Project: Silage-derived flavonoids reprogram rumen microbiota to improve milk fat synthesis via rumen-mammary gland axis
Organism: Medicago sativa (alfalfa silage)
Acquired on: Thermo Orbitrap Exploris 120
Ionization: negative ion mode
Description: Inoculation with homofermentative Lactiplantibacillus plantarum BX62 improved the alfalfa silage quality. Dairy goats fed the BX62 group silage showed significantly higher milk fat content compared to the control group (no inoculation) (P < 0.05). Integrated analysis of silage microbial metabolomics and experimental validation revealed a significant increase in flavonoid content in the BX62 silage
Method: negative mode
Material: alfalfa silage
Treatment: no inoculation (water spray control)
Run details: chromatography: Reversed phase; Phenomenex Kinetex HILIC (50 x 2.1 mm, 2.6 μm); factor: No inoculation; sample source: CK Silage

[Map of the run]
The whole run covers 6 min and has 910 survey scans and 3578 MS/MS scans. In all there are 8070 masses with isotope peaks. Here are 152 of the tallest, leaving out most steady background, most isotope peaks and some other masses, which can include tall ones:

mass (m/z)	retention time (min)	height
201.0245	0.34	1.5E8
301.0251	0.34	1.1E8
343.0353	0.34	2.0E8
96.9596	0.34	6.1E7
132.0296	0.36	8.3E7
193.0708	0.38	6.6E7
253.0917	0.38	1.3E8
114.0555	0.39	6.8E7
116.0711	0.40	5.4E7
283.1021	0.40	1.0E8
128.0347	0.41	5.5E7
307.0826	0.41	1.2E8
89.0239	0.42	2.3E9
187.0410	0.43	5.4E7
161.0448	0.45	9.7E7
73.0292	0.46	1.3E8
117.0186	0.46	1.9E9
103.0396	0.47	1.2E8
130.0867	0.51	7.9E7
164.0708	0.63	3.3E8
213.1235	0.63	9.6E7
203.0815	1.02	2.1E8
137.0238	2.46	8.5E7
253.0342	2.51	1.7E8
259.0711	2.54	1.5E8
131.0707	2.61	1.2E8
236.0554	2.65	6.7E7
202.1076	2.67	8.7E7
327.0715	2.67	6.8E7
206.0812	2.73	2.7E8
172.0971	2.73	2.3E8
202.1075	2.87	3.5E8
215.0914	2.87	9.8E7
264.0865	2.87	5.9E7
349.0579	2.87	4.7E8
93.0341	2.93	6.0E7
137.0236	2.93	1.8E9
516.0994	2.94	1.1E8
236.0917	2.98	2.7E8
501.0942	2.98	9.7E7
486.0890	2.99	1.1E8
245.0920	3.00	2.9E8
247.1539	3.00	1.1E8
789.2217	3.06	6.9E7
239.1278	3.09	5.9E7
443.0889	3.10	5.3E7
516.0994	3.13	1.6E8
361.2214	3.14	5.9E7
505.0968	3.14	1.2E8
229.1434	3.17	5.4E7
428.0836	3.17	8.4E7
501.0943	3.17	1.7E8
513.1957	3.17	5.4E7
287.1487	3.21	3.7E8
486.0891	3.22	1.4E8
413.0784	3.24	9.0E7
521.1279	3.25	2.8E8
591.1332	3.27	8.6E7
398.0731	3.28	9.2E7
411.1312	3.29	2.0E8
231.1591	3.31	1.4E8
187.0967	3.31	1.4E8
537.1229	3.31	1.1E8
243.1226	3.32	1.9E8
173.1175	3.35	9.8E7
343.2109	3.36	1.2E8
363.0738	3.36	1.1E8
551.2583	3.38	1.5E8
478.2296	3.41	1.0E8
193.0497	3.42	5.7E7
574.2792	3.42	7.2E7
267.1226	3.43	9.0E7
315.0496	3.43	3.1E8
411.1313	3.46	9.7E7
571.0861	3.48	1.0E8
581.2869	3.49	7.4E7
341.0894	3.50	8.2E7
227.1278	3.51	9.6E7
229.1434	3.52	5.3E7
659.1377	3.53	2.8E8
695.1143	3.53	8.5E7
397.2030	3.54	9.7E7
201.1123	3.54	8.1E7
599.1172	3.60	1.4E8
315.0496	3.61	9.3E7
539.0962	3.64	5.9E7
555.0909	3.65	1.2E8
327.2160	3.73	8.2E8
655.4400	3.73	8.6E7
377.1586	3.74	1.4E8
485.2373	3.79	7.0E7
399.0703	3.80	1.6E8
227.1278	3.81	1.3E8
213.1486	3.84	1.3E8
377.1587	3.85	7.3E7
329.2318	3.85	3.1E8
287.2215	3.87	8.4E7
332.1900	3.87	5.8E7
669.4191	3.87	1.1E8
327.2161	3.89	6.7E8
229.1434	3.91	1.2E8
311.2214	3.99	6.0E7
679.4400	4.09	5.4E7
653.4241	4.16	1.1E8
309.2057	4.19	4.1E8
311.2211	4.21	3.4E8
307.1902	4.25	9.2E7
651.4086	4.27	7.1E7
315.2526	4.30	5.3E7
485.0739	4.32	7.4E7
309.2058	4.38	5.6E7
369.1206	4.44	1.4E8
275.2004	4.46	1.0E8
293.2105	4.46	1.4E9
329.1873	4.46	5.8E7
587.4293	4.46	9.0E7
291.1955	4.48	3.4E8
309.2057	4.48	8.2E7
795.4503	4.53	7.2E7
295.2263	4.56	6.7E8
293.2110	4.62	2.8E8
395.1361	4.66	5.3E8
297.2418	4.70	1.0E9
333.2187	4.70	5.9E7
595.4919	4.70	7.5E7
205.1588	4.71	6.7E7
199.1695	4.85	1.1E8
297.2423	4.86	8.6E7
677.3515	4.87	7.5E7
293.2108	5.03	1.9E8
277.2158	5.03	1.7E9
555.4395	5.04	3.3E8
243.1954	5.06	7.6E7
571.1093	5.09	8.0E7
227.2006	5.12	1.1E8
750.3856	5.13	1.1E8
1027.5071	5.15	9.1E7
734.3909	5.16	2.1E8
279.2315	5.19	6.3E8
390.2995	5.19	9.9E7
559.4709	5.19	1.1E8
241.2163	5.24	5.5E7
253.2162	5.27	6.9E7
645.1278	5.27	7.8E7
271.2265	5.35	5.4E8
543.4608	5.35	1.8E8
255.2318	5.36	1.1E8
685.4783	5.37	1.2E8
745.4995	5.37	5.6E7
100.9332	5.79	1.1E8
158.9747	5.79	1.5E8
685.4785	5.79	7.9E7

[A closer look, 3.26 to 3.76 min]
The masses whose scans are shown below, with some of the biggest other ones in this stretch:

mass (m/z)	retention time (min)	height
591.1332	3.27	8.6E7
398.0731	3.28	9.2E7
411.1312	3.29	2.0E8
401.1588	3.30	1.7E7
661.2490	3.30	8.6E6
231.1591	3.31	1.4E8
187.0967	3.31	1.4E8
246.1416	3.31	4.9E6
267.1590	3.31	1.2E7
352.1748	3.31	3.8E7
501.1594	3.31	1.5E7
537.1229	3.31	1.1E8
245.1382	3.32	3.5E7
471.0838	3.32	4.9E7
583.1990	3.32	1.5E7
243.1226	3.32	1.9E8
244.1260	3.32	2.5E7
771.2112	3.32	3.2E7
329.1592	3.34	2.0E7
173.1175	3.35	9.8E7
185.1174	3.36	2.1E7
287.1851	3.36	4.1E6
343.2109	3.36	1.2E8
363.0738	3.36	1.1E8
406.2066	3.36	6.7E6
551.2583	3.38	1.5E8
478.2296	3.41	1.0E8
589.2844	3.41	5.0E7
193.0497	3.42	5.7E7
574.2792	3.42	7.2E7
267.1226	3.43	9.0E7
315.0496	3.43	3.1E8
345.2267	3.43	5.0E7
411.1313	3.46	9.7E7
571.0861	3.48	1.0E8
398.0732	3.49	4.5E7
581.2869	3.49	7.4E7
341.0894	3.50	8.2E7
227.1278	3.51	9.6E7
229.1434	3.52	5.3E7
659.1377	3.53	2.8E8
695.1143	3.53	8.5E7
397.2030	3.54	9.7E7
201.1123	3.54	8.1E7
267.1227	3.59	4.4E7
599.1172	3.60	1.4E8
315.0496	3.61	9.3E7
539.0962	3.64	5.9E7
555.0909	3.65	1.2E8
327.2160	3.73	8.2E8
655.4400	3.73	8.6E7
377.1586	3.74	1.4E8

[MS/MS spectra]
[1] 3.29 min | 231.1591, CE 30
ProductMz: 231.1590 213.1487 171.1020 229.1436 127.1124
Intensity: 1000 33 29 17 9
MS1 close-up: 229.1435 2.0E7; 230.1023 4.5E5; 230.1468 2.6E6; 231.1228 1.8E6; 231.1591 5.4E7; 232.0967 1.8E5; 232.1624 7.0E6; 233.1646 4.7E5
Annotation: The ion is C12H23O4-. Confidence 1.00.
Fragment ions:
231.1590 C12H23O4- precursor
213.1487 C12H21O3- (loss of H2O)
171.1020 C9H15O3- (loss of C3H8O)
127.1124 C8H15O-

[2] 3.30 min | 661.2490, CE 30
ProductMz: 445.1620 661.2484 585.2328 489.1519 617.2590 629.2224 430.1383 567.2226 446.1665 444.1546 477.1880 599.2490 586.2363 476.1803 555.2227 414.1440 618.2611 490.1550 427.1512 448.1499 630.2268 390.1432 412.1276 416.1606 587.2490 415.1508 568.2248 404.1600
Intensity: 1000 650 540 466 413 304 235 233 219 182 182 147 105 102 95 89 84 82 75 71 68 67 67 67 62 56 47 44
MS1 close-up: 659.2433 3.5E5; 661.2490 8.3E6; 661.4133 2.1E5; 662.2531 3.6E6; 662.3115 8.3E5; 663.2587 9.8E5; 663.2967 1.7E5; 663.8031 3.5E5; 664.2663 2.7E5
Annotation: C34H37N4O10-; most likely C34H38N4O10 as [M-H]-. No structure assigned. Confidence 0.82.
Ranked candidates for C34H38N4O10 [M-H]-:
COC(=O)C1C(=O)c2c([nH]c(Cc3[nH]c(C=O)c(C)c3CCO)c2C)C1=C1N=C(C=C2C=C(C(O)CO)C(=O)N2)C(C)C1CCC(=O)O (in silico): 0.17
not listed: 0.83
Fragment ions:
661.2484 C34H37N4O10- precursor
629.2224 C33H33N4O9- (loss of CH4O)
617.2590 C33H37N4O8- (loss of CO2)
599.2490 C33H35N4O7- (loss of CH2O3)
587.2490 C32H35N4O7- (loss of C2H2O3)
585.2328 C32H33N4O7- (loss of C2H4O3)
489.1519 C26H23N3O7-•
477.1880 C26H27N3O6-•
476.1803 C26H26N3O6-
448.1499 C24H22N3O6-
445.1620 C25H23N3O5-•
444.1546 C25H22N3O5-
430.1383 C24H20N3O5-
416.1606 C24H22N3O4-
414.1440 C24H20N3O4-
412.1276 C24H18N3O4-
404.1600 C23H22N3O4-
390.1432 C22H20N3O4-

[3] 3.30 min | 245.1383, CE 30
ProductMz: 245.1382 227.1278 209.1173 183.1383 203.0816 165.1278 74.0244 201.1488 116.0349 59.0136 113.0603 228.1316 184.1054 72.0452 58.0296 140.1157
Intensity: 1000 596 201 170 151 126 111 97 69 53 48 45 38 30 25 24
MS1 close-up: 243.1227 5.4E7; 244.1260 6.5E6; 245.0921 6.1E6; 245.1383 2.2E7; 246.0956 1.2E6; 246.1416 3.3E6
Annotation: The ion is C12H21O5-. Confidence 1.00.
Fragment ions:
245.1382 C12H21O5- precursor
227.1278 C12H19O4- (loss of H2O)
209.1173 C12H17O3- (loss of 2 H2O)
201.1488 C11H21O3- (loss of CO2)
183.1383 C11H19O2- (loss of CH2O3)
165.1278 C11H17O- (loss of CH4O4)
113.0603 C6H9O2-
59.0136 C2H3O2-

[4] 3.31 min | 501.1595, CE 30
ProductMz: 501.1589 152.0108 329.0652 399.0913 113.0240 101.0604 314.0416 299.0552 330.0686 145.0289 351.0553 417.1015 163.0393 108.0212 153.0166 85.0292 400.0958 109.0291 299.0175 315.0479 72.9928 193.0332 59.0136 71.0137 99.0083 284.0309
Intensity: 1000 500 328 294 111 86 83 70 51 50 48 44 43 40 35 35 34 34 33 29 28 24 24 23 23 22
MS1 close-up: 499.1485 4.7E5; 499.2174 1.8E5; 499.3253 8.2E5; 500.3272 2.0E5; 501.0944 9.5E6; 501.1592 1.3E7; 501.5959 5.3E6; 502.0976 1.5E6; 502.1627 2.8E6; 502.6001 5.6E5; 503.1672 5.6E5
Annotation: C22H29O13-; most likely C22H30O13 as [M-H]-. No structure assigned. Confidence 0.94.
Ranked candidates for C22H30O13 [M-H]-:
CCC(C)C(=O)OCC1(O)COC(OC2C(Oc3ccc(O)c(C(=O)O)c3)OCC(O)C2O)C1O (in silico): 0.08
CC(C)CC(=O)OCC1(O)COC(OC2C(Oc3ccc(O)c(C(=O)O)c3)OCC(O)C2O)C1O (in silico): 0.04
not listed: 0.88
Fragment ions:
501.1589 C22H29O13- precursor
417.1015 C17H21O12- (loss of C5H8O)
399.0913 C17H19O11-
351.0553 C12H15O12-
163.0393 C9H7O3-
152.0108 C7H4O4-•
145.0289 C9H5O2-
113.0240 C5H5O3-
109.0291 C6H5O2-
101.0604 C5H9O2-
99.0083 C4H3O3-
85.0292 C4H5O2-
72.9928 C2HO3-
71.0137 C3H3O2-
59.0136 C2H3O2-

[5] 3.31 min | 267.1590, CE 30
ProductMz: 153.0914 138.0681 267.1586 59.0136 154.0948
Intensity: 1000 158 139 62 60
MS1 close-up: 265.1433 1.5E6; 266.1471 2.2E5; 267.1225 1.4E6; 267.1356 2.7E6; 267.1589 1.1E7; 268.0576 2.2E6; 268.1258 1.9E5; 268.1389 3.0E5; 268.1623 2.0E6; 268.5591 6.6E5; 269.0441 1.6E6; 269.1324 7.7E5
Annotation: C15H23O4-; most likely C15H24O4 as [M-H]-. No structure assigned. Confidence 0.96. Class: Prenol lipids.
Ranked candidates for C15H24O4 [M-H]-:
CC1=CC(=O)CC(C)(C)C1(O)CCC(C)CC(=O)O: 0.16
not listed: 0.84
Fragment ions:
267.1586 C15H23O4- precursor
153.0914 C9H13O2-
138.0681 C8H10O2-•
59.0136 C2H3O2-

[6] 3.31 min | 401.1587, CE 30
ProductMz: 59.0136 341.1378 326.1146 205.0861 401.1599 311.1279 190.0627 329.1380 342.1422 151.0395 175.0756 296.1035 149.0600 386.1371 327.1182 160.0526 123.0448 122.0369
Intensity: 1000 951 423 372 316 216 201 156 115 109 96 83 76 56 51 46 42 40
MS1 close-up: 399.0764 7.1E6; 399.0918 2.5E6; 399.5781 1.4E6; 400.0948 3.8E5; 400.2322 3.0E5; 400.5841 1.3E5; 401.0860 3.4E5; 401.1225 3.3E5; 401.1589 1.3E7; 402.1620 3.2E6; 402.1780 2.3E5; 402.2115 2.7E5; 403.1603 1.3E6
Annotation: The ion is C22H25O7-. Confidence 1.00.
Fragment ions:
401.1599 C22H25O7- precursor
341.1378 C20H21O5- (loss of C2H4O2)
329.1380 C19H21O5- (loss of C3H4O2)
326.1146 C19H18O5-•
311.1279 C19H19O4- (loss of C3H6O3)
205.0861 C12H13O3-
190.0627 C11H10O3-•
175.0756 C11H11O2-
151.0395 C8H7O3-
149.0600 C9H9O2-
123.0448 C7H7O2-
59.0136 C2H3O2-

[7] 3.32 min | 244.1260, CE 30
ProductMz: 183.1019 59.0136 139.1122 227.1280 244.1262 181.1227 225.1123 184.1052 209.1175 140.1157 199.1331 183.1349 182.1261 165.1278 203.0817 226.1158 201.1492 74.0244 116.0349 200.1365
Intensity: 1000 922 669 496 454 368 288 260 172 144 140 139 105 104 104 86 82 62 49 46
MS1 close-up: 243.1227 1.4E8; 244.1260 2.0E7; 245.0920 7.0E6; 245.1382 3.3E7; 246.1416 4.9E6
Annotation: The ion is C12H19O5-. The selected precursor is its M+1 isotope peak. Confidence 0.97.

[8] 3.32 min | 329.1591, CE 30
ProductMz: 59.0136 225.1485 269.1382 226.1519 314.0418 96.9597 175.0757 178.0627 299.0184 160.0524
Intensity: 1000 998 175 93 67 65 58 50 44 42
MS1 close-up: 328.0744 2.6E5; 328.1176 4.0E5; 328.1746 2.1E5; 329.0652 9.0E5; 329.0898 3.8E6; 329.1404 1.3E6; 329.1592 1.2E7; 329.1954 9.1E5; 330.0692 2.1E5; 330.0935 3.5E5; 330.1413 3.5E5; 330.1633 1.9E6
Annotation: The ion is C16H25O7-. Confidence 1.00.
Fragment ions:
269.1382 C14H21O5- (loss of C2H4O2)
225.1485 C13H21O3-
175.0757 C11H11O2-
59.0136 C2H3O2-

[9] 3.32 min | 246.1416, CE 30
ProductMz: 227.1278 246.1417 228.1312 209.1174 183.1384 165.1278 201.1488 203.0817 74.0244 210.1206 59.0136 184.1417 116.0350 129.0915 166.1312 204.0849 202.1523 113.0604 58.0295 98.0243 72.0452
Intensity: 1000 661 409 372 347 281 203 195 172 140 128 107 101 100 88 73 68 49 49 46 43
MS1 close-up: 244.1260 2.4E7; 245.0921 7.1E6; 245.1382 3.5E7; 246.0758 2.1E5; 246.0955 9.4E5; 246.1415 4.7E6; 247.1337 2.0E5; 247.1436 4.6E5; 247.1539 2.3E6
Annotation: [M-H]- of C12H22O5; a weak lead is 3-hydroxydodecanedioic acid, O=C(O)CCCCCCCCC(O)CC(=O)O or something close to it. Confidence 0.62. Class: Hydroxy acids and derivatives. The selected precursor is its M+1 isotope peak.

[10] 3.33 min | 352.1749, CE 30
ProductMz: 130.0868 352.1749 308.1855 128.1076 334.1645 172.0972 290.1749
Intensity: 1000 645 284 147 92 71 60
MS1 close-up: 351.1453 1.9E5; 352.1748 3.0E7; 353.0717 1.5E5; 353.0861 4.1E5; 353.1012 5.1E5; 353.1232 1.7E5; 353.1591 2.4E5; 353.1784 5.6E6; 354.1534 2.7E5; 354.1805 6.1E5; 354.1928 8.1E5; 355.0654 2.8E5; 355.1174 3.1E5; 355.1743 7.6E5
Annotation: [M-H]- of C18H27NO6; a weak lead is CCC(C)C(NC(=O)CC1CCC(=O)C1CC=CCC(=O)O)C(=O)O or something close to it. Confidence 0.51. Class: Carboxylic acids and derivatives.
Ranked candidates for C18H27NO6 [M-H]-:
CCC(C)C(NC(=O)CC1CCC(=O)C1CC=CCC(=O)O)C(=O)O: 0.37
not listed: 0.63
Fragment ions:
352.1749 C18H26NO6- precursor
334.1645 C18H24NO5- (loss of H2O)
308.1855 C17H26NO4- (loss of CO2)
290.1749 C17H24NO3- (loss of CH2O3)
172.0972 C8H14NO3-
130.0868 C6H12NO2-
128.1076 C7H14NO-

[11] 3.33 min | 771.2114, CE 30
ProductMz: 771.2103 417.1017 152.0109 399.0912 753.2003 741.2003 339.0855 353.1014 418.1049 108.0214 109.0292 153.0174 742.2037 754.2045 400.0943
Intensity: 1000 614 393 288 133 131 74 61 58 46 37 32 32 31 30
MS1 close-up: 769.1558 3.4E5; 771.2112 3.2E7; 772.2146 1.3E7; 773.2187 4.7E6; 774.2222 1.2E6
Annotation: C37H39O18-; most likely C37H40O18 as [M-H]-. No structure assigned. Confidence 0.96.
Ranked candidates for C37H40O18 [M-H]-:
COc1cc(C2Oc3c(OC)cc(C=CC(=O)OCC4(O)COC(OC5C(Oc6ccc(O)c(C(=O)O)c6)OCC(O)C5O)C4O)cc3C2CO)ccc1O (in silico): 0.19
not listed: 0.81
Fragment ions:
771.2103 C37H39O18- precursor
753.2003 C37H37O17- (loss of H2O)
741.2003 C36H37O17- (loss of CH2O)
417.1017 C17H21O12-
399.0912 C17H19O11-
353.1014 C20H17O6-
339.0855 C19H15O6-
152.0109 C7H4O4-•
109.0292 C6H5O2-

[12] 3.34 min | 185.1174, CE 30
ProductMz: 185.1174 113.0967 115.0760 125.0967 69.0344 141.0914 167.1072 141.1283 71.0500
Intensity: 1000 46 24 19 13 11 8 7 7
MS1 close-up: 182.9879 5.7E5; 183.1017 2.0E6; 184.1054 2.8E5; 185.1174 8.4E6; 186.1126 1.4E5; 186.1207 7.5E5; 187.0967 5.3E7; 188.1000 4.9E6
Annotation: The ion is C10H17O3-. May be an in-source fragment. Confidence 1.00.
Fragment ions:
185.1174 C10H17O3- precursor
167.1072 C10H15O2- (loss of H2O)
141.1283 C9H17O- (loss of CO2)
141.0914 C8H13O2- (loss of C2H4O)
125.0967 C8H13O- (loss of C2H4O2)
115.0760 C6H11O2- (loss of C4H6O)
113.0967 C7H13O- (loss of C3H4O2)
71.0500 C4H7O-
69.0344 C4H5O-

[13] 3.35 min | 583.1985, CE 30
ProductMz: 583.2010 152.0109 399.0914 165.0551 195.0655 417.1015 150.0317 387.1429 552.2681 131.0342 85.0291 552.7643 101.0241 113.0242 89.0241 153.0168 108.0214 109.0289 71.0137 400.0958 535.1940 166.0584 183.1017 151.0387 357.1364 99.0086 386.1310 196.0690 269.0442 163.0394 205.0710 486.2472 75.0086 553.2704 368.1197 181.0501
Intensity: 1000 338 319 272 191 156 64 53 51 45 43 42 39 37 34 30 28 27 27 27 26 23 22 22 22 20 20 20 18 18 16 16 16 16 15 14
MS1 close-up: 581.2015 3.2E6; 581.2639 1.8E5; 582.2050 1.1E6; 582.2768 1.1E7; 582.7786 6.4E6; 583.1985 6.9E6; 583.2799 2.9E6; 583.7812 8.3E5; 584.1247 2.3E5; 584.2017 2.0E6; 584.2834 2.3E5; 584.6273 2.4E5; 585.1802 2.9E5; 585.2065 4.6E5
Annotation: Small ions: 131.0342 C5H7O4-, 113.0242 C5H5O3-, 109.0289 C6H5O2-, 101.0241 C4H5O3-, 99.0086 C4H3O3-, 89.0241 C3H5O3-, 85.0291 C4H5O2-, 71.0137 C3H3O2-. No confident formula. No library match. The spectrum may be mixed.

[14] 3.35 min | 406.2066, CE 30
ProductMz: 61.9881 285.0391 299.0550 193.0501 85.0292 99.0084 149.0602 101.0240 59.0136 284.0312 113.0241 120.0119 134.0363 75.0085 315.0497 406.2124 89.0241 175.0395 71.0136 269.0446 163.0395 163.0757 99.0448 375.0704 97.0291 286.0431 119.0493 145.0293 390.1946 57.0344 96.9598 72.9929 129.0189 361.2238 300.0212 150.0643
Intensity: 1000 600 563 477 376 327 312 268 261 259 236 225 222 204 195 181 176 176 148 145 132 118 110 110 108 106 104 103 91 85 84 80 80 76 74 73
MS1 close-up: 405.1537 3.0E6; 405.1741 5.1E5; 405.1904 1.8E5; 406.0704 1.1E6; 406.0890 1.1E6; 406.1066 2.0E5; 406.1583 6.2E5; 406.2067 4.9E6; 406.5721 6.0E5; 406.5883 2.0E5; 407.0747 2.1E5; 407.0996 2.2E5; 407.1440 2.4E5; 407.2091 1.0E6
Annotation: Small ions: 129.0189 C5H5O4-, 119.0493 C8H7O-, 113.0241 C5H5O3-, 101.0240 C4H5O3-, 99.0448 C5H7O2-, 99.0084 C4H3O3-, 97.0291 C5H5O2-, 89.0241 C3H5O3-, 85.0292 C4H5O2-, 75.0085 C2H3O3-, 72.9929 C2HO3-, 71.0136 C3H3O2-, 59.0136 C2H3O2-, 57.0344 C3H5O-. Possible markers: 113.0241 (hexuronic acid or hexose fragment), 89.0241 (lactate). No confident formula. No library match.

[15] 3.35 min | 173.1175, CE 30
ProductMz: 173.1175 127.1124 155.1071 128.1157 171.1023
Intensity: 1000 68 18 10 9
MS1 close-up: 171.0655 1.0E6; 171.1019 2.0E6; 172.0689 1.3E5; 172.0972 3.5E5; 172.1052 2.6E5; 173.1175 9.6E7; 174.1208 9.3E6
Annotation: The ion is C9H17O3-. Confidence 1.00.
Fragment ions:
173.1175 C9H17O3- precursor
155.1071 C9H15O2- (loss of H2O)
127.1124 C8H15O- (loss of CH2O2)

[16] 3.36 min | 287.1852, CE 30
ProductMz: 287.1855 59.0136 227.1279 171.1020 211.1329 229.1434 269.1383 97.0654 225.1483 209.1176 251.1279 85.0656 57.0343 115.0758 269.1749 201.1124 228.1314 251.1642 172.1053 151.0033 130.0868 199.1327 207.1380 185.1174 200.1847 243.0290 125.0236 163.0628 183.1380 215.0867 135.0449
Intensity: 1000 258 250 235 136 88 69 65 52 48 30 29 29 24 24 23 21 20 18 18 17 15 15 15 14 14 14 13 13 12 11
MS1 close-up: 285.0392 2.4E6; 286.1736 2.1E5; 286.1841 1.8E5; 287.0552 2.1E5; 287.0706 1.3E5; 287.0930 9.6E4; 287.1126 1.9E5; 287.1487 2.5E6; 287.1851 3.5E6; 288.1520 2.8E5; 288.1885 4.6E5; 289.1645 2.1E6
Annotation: C15H27O5-; most likely C15H28O5 as [M-H]-. No structure assigned. Confidence 0.98.
Fragment ions:
287.1855 C15H27O5- precursor
269.1749 C15H25O4- (loss of H2O)
251.1642 C15H23O3- (loss of 2 H2O)
229.1434 C12H21O4- (loss of C3H6O)
227.1279 C12H19O4- (loss of C3H8O)
225.1483 C13H21O3- (loss of C2H6O2)
211.1329 C12H19O3- (loss of C3H8O2)
209.1176 C12H17O3-
207.1380 C13H19O2-
201.1124 C10H17O4- (loss of C5H10O)
199.1327 C11H19O3- (loss of C4H8O2)
185.1174 C10H17O3-
183.1380 C11H19O2-
171.1020 C9H15O3-
135.0449 C8H7O2-
125.0236 C6H5O3-
115.0758 C6H11O2-
97.0654 C6H9O-
85.0656 C5H9O-
59.0136 C2H3O2-
57.0343 C3H5O-

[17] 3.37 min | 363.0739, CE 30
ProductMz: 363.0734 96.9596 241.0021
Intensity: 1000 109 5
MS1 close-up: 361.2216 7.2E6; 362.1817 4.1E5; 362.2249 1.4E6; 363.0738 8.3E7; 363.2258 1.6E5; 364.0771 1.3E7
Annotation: C14H19O9S-; most likely C14H20O9S as [M-H]-. No structure assigned. Confidence 0.99.
Ranked candidates for C14H20O9S [M-H]-:
CC(OC1OC(COS(=O)(=O)O)C(O)C(O)C1O)c1ccccc1 (in silico): 0.07
O=S(=O)(O)OCC1OC(OCCc2ccccc2)C(O)C(O)C1O (in silico): 0.04
CC(OC1OC(CO)C(OS(=O)(=O)O)C(O)C1O)c1ccccc1 (in silico): 0.03
not listed: 0.86
Fragment ions:
363.0734 C14H19O9S- precursor
241.0021 C6H9O8S-
96.9596 HO4S-

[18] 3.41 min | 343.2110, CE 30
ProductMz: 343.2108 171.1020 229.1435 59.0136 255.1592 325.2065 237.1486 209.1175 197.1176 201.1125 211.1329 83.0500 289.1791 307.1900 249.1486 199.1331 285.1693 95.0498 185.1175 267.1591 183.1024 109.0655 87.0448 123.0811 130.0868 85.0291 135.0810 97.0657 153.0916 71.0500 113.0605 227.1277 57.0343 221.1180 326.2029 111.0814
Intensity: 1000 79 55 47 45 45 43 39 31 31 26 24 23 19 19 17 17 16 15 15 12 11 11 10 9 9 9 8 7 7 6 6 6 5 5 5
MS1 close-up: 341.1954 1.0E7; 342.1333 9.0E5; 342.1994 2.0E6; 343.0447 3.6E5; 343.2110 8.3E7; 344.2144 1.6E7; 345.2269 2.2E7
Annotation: The ion is C18H31O6-. Confidence 1.00. Class: Fatty Acyls.
Fragment ions:
343.2108 C18H31O6- precursor
307.1900 C18H27O4- (loss of 2 H2O)
289.1791 C18H25O3- (loss of 3 H2O)
285.1693 C15H25O5- (loss of C3H6O)
267.1591 C15H23O4- (loss of C3H8O2)
255.1592 C14H23O4- (loss of C4H8O2)
249.1486 C15H21O3-
237.1486 C14H21O3-
229.1435 C12H21O4-
227.1277 C12H19O4-
211.1329 C12H19O3-
209.1175 C12H17O3-
201.1125 C10H17O4-
199.1331 C11H19O3-
197.1176 C11H17O3-
185.1175 C10H17O3-
183.1024 C10H15O3-
171.1020 C9H15O3-
153.0916 C9H13O2-
135.0810 C9H11O-
123.0811 C8H11O-
113.0605 C6H9O2-
111.0814 C7H11O-
109.0655 C7H9O-
97.0657 C6H9O-
95.0498 C6H7O-
87.0448 C4H7O2-
85.0291 C4H5O2-
83.0500 C5H7O-
71.0500 C4H7O-
59.0136 C2H3O2-
57.0343 C3H5O-

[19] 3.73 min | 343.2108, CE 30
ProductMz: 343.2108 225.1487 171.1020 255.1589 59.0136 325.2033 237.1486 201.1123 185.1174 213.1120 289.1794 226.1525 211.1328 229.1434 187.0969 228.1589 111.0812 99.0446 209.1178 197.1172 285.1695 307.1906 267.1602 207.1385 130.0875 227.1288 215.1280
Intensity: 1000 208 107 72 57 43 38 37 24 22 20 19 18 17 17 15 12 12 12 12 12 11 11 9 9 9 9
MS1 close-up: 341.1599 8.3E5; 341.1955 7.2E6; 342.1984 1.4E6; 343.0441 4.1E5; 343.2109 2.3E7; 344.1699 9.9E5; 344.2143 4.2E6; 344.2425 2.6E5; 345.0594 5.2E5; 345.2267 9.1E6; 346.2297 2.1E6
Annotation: The ion is C18H31O6-. Confidence 1.00.
Fragment ions:
343.2108 C18H31O6- precursor
307.1906 C18H27O4- (loss of 2 H2O)
289.1794 C18H25O3- (loss of 3 H2O)
285.1695 C15H25O5- (loss of C3H6O)
255.1589 C14H23O4- (loss of C4H8O2)
237.1486 C14H21O3-
229.1434 C12H21O4-
227.1288 C12H19O4-
225.1487 C13H21O3-
215.1280 C11H19O4-
213.1120 C11H17O4-
211.1328 C12H19O3-
209.1178 C12H17O3-
207.1385 C13H19O2-
201.1123 C10H17O4-
197.1172 C11H17O3-
187.0969 C9H15O4-
185.1174 C10H17O3-
171.1020 C9H15O3-
111.0812 C7H11O-
99.0446 C5H7O2-
59.0136 C2H3O2-

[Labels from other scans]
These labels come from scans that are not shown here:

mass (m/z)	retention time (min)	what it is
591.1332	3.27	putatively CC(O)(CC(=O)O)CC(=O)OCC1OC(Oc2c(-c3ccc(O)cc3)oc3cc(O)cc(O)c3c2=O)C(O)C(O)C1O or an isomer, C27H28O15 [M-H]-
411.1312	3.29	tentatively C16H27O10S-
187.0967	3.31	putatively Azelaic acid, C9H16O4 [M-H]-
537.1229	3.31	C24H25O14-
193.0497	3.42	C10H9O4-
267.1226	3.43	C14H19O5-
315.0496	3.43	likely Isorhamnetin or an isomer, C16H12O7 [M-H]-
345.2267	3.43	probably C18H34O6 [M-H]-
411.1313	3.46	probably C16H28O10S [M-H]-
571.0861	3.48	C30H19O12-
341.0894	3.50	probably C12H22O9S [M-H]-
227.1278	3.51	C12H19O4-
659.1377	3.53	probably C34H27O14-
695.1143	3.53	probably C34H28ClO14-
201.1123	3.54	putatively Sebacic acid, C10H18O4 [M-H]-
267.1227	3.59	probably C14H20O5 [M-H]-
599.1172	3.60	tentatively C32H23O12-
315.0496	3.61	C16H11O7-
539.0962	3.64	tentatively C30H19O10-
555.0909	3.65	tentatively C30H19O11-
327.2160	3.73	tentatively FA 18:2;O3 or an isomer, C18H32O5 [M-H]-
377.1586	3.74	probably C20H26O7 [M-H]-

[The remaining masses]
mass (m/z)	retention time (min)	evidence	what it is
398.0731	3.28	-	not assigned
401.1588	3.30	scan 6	C22H25O7-
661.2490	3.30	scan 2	probably C34H38N4O10 [M-H]-
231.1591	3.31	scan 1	C12H23O4-
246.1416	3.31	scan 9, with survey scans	probably an isotope peak of 245.1382
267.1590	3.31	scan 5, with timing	C15H23O4-, probably an in-source fragment of the molecule that gives 343.2109 (C18H31O6-)
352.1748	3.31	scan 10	tentatively CCC(C)C(NC(=O)CC1CCC(=O)C1CC=CCC(=O)O)C(=O)O or an isomer, C18H27NO6 [M-H]-
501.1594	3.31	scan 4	probably C22H30O13 [M-H]-
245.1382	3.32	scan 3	C12H21O5-
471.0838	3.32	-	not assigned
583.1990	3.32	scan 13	not assigned
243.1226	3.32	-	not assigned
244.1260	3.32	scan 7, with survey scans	probably an isotope peak of 243.1226
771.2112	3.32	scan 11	probably C37H40O18 [M-H]-
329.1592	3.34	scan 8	C16H25O7-
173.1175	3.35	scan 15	C9H17O3-
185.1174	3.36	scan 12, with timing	C10H17O3-, probably an in-source fragment of the molecule that gives 343.2109 (C18H31O6-)
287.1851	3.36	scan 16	probably C15H28O5 [M-H]-
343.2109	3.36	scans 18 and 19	C18H31O6-
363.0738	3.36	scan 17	probably C14H20O9S [M-H]-
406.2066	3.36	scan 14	not assigned
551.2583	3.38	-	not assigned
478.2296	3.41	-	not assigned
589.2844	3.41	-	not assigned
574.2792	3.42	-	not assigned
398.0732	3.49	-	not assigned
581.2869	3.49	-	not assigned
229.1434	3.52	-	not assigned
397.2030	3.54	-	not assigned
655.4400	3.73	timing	probably [2M-H]- of the molecule that gives 327.2160 (tentatively FA 18:2;O3 or an isomer)

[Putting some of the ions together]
- At 3.73 min, 2 masses probably come from one molecule, tentatively FA 18:2;O3 or an isomer (C18H32O5): 327.2160 [M-H]- and 655.4400 [2M-H]-.